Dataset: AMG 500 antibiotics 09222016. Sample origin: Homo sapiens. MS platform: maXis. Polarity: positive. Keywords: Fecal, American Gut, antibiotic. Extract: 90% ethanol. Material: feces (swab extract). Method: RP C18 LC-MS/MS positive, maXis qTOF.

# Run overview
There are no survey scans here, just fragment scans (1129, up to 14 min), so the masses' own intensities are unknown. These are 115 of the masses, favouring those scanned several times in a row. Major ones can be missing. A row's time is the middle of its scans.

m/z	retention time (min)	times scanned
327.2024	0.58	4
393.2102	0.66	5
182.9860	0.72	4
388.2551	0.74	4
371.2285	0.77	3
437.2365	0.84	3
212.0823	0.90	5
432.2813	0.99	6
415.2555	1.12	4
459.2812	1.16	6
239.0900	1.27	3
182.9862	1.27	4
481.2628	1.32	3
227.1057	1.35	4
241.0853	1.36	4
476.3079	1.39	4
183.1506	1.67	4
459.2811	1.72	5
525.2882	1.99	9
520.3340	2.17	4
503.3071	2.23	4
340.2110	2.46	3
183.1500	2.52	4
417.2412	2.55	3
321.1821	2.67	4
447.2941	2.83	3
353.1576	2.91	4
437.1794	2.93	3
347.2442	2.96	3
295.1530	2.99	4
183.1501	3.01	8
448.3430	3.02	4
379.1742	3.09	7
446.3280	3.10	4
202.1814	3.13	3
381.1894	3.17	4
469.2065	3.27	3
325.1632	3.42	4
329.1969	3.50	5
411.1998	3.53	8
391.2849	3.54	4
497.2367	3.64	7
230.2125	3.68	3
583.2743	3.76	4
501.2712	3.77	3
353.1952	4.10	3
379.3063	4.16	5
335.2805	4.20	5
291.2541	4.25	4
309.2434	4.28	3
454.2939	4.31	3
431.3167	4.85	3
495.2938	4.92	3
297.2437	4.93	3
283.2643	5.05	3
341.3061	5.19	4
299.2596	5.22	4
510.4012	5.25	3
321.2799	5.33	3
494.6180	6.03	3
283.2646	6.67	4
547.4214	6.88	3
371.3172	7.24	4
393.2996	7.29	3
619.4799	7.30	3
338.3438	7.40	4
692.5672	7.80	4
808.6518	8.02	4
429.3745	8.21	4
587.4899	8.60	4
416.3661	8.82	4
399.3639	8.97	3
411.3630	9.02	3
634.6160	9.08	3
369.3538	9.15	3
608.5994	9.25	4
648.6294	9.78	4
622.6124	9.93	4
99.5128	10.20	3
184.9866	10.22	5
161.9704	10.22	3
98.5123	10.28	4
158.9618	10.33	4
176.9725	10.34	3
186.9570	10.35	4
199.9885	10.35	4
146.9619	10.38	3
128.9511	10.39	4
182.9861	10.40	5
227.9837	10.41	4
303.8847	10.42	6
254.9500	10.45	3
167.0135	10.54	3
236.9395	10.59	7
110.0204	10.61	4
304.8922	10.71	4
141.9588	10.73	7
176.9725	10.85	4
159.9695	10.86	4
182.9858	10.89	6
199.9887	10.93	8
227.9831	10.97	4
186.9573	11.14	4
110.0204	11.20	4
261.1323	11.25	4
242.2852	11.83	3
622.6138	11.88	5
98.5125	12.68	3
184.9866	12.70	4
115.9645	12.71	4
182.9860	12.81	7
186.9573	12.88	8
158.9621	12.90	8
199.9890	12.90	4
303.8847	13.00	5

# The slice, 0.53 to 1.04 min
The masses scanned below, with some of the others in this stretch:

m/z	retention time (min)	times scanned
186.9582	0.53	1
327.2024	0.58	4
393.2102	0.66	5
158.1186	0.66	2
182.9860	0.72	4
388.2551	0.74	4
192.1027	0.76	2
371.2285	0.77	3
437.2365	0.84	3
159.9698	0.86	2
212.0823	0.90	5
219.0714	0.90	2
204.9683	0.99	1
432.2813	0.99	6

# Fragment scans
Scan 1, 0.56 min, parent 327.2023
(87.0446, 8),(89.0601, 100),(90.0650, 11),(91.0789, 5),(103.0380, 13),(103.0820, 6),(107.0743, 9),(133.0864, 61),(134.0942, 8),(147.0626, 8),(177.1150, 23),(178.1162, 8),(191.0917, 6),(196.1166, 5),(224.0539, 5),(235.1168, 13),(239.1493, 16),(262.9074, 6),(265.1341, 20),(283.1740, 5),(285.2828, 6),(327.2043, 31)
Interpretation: C14H30O8, seen as [M+H]+; assigned to heptaethylene glycol, OCCOCCOCCOCCOCCOCCOCCO. (p = 0.92). Likely class: Organooxygen compounds. A better scan would help confirm this.
Candidates for C14H30O8 [M+H]+, with the chance of each: heptaethylene glycol, OCCOCCOCCOCCOCCOCCOCCO: 92%; none of these: 8%
Peak formulas, by exact mass: 327.2043: C14H31O8+ precursor; 283.1740: C12H27O7+ (C2H4O lost); 239.1493: C10H23O6+ (C4H8O2 lost); 133.0864: C6H13O3+ (C8H18O5 lost); 89.0601: C4H9O2+; 87.0446: C4H7O2+

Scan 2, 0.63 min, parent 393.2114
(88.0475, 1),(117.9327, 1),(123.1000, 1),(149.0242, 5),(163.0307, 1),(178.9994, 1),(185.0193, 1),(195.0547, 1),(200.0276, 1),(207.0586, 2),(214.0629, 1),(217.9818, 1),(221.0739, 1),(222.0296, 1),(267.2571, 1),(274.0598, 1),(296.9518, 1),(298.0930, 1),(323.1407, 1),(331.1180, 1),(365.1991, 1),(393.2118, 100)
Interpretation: Tentative composition C16H34NaO9+. Another ion of the same compound would help confirm this.

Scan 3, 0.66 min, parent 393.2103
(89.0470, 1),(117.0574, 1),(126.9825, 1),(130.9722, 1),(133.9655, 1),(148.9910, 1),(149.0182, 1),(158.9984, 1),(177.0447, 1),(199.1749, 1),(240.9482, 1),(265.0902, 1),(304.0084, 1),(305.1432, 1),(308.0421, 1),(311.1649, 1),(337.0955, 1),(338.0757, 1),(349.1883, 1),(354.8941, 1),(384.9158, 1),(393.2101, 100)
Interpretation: Tentative composition C16H34NaO9+. Another ion of the same compound would help confirm this.

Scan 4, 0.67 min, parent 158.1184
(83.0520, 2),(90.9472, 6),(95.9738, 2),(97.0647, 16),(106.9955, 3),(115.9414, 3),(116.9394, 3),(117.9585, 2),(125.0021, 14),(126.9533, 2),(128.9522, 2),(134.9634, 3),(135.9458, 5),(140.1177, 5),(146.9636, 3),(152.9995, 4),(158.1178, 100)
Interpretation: Tentative composition C8H16NO2+. A better scan would help confirm this.

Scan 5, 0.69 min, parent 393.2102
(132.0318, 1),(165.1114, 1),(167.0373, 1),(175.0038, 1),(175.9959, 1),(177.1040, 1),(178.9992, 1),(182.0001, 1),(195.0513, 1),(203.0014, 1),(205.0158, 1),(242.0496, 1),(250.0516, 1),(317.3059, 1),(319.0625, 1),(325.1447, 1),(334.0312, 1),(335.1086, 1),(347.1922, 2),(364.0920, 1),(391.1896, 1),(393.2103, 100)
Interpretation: Tentative composition C16H34NaO9+. Another ion of the same compound would help confirm this.

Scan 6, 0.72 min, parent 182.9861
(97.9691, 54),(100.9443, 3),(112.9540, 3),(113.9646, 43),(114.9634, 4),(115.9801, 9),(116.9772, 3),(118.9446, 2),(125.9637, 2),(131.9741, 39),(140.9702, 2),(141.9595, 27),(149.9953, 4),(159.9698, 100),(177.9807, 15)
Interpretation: Likely inorganic or metal-containing ion. (p = 0.80)

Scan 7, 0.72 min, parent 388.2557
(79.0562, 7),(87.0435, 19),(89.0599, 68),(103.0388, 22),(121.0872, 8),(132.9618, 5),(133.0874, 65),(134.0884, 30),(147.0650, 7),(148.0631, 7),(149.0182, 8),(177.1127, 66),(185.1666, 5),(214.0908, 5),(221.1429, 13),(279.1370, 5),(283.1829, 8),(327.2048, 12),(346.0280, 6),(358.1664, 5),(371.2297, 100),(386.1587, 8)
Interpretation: [M+NH4]+ of C16H34O9, probably Octaethylene glycol, OCCOCCOCCOCCOCCOCCOCCOCCO. A better scan would help confirm this. (p = 0.78).
Candidates for C16H34O9 [M+NH4]+, with the chance of each: Octaethylene glycol, OCCOCCOCCOCCOCCOCCOCCOCCO: 78%; none of these: 22%
Peak formulas, by exact mass: 371.2297: C16H35O9+ (NH3 lost); 177.1127: C8H17O4+; 147.0650: C6H11O4+; 121.0872: C5H13O3+; 103.0388: C4H7O3+; 89.0599: C4H9O2+; 87.0435: C4H7O2+

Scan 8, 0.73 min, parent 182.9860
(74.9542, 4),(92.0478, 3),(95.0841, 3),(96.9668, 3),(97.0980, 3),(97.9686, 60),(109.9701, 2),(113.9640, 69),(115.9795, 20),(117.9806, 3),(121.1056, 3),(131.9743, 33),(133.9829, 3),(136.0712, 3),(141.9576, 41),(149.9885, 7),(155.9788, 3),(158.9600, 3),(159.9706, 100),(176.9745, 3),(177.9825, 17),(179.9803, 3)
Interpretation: Likely inorganic or metal-containing ion. (p = 0.80)

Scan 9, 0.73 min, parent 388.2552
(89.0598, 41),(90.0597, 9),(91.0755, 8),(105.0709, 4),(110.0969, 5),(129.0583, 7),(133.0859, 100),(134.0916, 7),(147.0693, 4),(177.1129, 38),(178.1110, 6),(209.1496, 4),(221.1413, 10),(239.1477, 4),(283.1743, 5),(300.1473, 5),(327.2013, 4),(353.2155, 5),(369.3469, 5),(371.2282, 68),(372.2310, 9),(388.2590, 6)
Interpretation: [M+NH4]+ of C16H34O9, probably Octaethylene glycol, OCCOCCOCCOCCOCCOCCOCCOCCO. (p = 0.87). Likely class: Organooxygen compounds.
Candidates for C16H34O9 [M+NH4]+, with the chance of each: Octaethylene glycol, OCCOCCOCCOCCOCCOCCOCCOCCO: 87%; none of these: 13%
Peak formulas, by exact mass: 388.2590: C16H38NO9+ precursor; 371.2282: C16H35O9+ (NH3 lost); 353.2155: C16H33O8+ (H2O + NH3 lost); 327.2013: C14H31O8+ (C2H7NO lost); 283.1743: C12H27O7+ (C4H11NO2 lost); 177.1129: C8H17O4+; 133.0859: C6H13O3+; 105.0709: C8H9+; 91.0755: C4H11O2+; 89.0598: C4H9O2+

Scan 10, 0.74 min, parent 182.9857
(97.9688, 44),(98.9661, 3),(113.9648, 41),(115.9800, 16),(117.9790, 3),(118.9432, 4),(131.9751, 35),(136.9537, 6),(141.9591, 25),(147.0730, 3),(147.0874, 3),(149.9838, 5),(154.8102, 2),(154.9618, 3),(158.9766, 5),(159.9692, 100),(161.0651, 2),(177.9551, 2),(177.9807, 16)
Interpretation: Likely inorganic or metal-containing ion. (p = 0.80)

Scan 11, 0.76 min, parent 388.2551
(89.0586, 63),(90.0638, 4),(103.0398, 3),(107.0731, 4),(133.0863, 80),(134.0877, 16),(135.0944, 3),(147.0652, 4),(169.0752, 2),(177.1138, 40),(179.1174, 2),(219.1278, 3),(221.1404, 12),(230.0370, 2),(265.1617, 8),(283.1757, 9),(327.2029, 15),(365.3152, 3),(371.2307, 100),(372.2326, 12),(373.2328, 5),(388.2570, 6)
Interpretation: [M+NH4]+ of C16H34O9, probably Octaethylene glycol, OCCOCCOCCOCCOCCOCCOCCOCCO. A better scan would help confirm this. (p = 0.78).
Candidates for C16H34O9 [M+NH4]+, with the chance of each: Octaethylene glycol, OCCOCCOCCOCCOCCOCCOCCOCCO: 78%; none of these: 22%
Peak formulas, by exact mass: 388.2570: C16H38NO9+ precursor; 371.2307: C16H35O9+ (NH3 lost); 327.2029: C14H31O8+ (C2H7NO lost); 283.1757: C12H27O7+ (C4H11NO2 lost); 147.0652: C6H11O4+; 133.0863: C6H13O3+

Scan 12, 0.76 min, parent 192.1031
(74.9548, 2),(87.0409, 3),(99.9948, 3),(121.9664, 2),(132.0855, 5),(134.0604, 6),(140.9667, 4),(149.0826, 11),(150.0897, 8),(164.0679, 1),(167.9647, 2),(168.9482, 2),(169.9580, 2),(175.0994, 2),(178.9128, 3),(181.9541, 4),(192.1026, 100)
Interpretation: The ion is C11H14NO2+. A better scan would help confirm this.

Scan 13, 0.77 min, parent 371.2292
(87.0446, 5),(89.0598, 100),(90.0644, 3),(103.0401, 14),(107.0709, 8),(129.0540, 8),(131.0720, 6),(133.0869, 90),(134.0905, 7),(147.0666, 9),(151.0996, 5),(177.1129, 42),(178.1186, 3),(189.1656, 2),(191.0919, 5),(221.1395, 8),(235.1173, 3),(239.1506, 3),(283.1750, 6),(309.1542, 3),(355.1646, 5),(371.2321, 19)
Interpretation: Comes out with scan 7, and the two masses fit one molecule, C16H34O9, as [M+NH4]+ there and [M+H]+ here. [M+H]+ of C16H34O9, probably Octaethylene glycol, OCCOCCOCCOCCOCCOCCOCCOCCO. (p = 0.89).
Candidates for C16H34O9 [M+H]+, with the chance of each: Octaethylene glycol, OCCOCCOCCOCCOCCOCCOCCOCCO: 89%; none of these: 11%
Peak formulas, by exact mass: 371.2321: C16H35O9+ precursor; 283.1750: C12H27O7+ (C4H8O2 lost); 221.1395: C10H21O5+ (C6H14O4 lost); 191.0919: C8H15O5+; 177.1129: C8H17O4+ (C8H18O5 lost); 147.0666: C6H11O4+; 133.0869: C6H13O3+; 129.0540: C6H9O3+; 107.0709: C4H11O3+; 103.0401: C4H7O3+; 89.0598: C4H9O2+; 87.0446: C4H7O2+

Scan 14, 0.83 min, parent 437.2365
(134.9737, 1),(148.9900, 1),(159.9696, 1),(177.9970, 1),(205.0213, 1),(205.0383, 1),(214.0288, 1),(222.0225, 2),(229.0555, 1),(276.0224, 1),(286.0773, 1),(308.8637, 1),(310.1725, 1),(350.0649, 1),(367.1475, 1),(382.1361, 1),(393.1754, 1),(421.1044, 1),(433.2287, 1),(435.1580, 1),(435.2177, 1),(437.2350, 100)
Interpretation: Tentative composition C18H38NaO10+. A better scan would help confirm this.

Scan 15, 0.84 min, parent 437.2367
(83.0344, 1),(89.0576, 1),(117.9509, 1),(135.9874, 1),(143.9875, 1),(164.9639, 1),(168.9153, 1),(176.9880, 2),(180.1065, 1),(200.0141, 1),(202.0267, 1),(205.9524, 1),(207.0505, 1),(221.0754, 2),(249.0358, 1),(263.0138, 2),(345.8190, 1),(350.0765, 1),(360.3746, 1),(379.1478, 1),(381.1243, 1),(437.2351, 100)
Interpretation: Tentative composition C18H38NaO10+. A better scan would help confirm this.

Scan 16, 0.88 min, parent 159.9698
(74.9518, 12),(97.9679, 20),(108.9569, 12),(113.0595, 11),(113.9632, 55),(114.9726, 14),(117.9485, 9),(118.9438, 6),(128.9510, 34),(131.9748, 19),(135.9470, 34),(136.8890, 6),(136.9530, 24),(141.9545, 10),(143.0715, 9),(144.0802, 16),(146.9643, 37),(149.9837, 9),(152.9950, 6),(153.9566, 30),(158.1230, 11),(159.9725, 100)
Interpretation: Mass differences fit CO to 131.9748.

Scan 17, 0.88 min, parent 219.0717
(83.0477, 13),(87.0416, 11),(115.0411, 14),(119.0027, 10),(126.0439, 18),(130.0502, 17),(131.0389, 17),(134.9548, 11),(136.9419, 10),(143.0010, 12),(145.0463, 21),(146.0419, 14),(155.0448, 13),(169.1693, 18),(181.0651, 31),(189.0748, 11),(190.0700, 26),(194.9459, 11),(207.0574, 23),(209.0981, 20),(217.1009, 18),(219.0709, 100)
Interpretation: No confident match or formula.

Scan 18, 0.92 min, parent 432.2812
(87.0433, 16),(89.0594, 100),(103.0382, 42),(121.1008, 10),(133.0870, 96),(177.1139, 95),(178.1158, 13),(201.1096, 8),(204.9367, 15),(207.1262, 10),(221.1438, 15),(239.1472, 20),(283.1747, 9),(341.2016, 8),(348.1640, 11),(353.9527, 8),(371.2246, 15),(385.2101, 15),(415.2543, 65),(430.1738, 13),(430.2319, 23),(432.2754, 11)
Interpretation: Tentatively Nonaethylene glycol, OCCOCCOCCOCCOCCOCCOCCOCCOCCO (C18H38O10, [M+NH4]+). Another ion of the same compound would help confirm this. (p = 0.50).
Peak formulas, by exact mass: 415.2543: C18H39O10+ (NH3 lost); 283.1747: C12H27O7+ (C6H15NO3 lost); 207.1262: C12H17NO2+•; 133.0870: C6H13O3+; 121.1008: C9H13+; 103.0382: C4H7O3+; 89.0594: C4H9O2+; 87.0433: C4H7O2+

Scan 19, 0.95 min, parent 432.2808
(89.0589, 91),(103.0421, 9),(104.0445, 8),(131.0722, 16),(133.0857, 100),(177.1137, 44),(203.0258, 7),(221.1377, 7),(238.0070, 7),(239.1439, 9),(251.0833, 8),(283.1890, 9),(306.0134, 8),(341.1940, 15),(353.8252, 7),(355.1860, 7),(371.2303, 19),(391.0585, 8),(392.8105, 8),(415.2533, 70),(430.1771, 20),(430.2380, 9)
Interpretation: Tentative composition C18H42NO10+. (p = 0.59).
Peak formulas, by exact mass: 415.2533: C18H39O10+ (NH3 lost); 371.2303: C16H35O9+ (C2H7NO lost); 221.1377: C10H21O5+; 177.1137: C8H17O4+; 133.0857: C6H13O3+; 89.0589: C4H9O2+

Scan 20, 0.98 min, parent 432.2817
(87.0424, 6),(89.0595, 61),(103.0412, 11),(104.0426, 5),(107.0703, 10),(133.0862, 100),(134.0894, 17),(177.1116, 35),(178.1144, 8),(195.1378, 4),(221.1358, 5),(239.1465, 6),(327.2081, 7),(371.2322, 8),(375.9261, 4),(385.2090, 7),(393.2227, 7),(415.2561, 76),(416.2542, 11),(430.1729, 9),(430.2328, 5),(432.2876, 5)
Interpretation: [M+NH4]+ of C18H38O10, probably Nonaethylene glycol, OCCOCCOCCOCCOCCOCCOCCOCCOCCO. (p = 0.82). Likely class: Organooxygen compounds.
Candidates for C18H38O10 [M+NH4]+, with the chance of each: Nonaethylene glycol, OCCOCCOCCOCCOCCOCCOCCOCCOCCO: 82%; none of these: 18%
Peak formulas, by exact mass: 415.2561: C18H39O10+ (NH3 lost); 195.1378: C12H19O2+; 177.1116: C8H17O4+; 133.0862: C6H13O3+; 107.0703: C4H11O3+; 89.0595: C4H9O2+

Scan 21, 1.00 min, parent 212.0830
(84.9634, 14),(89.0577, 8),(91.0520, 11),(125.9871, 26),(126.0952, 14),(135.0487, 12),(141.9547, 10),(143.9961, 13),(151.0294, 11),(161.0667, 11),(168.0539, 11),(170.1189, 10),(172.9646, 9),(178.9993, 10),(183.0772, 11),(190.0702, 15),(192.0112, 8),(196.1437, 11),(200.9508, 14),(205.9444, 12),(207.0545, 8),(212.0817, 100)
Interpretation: Not annotated.

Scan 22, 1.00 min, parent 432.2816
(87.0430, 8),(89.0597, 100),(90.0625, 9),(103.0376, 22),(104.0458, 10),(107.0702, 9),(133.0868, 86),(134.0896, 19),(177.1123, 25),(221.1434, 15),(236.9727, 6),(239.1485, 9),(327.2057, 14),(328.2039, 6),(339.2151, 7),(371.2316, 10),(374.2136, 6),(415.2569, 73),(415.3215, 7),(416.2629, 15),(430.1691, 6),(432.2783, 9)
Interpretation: [M+NH4]+ of C18H38O10, probably Nonaethylene glycol, OCCOCCOCCOCCOCCOCCOCCOCCOCCO. (p = 0.81).
Candidates for C18H38O10 [M+NH4]+, with the chance of each: Nonaethylene glycol, OCCOCCOCCOCCOCCOCCOCCOCCOCCO: 81%; none of these: 19%
Peak formulas, by exact mass: 432.2783: C18H42NO10+ precursor; 415.2569: C18H39O10+ (NH3 lost); 327.2057: C17H29NO5+•; 239.1485: C10H23O6+ (C8H19NO4 lost); 177.1123: C8H17O4+; 133.0868: C6H13O3+; 107.0702: C4H11O3+; 89.0597: C4H9O2+

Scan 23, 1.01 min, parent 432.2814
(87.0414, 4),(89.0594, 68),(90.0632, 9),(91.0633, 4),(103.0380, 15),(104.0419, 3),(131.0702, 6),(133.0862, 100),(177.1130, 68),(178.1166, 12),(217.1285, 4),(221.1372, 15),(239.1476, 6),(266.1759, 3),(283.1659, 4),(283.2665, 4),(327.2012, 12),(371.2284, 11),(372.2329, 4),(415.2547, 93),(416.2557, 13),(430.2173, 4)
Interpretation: [M+NH4]+ of C18H38O10, probably Nonaethylene glycol, OCCOCCOCCOCCOCCOCCOCCOCCOCCO. (p = 0.83). Likely class: Organooxygen compounds.
Candidates for C18H38O10 [M+NH4]+, with the chance of each: Nonaethylene glycol, OCCOCCOCCOCCOCCOCCOCCOCCOCCO: 83%; none of these: 17%
Peak formulas, by exact mass: 415.2547: C18H39O10+ (NH3 lost); 371.2284: C16H35O9+ (C2H7NO lost); 327.2012: C14H31O8+ (C4H11NO2 lost); 177.1130: C8H17O4+; 133.0862: C6H13O3+; 131.0702: C6H11O3+; 89.0594: C4H9O2+

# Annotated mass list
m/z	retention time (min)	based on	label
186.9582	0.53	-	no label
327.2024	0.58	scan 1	likely heptaethylene glycol, C14H30O8 [M+H]+, usually a lab contaminant
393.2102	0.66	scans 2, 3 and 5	tentatively C16H34NaO9+
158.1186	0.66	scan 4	tentatively C8H16NO2+
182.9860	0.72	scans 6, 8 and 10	probably an inorganic or metal-containing ion
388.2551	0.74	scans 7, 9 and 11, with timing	probably [M+NH4]+ of the molecule that gives 371.2285 (likely Octaethylene glycol), usually a lab contaminant
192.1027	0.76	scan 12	probably C11H14NO2+
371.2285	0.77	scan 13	likely Octaethylene glycol, C16H34O9 [M+H]+, usually a lab contaminant
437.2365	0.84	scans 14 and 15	tentatively C18H38NaO10+
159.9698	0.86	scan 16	no label
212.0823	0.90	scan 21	no label
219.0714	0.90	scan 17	no label
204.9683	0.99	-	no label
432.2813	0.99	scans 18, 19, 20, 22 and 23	likely Nonaethylene glycol, C18H38O10 [M+NH4]+, usually a lab contaminant

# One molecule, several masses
- At 0.77 min, 2 masses probably come from one molecule, likely Octaethylene glycol (C16H34O9), usually a lab contaminant: 371.2285 [M+H]+ and 388.2551 [M+NH4]+.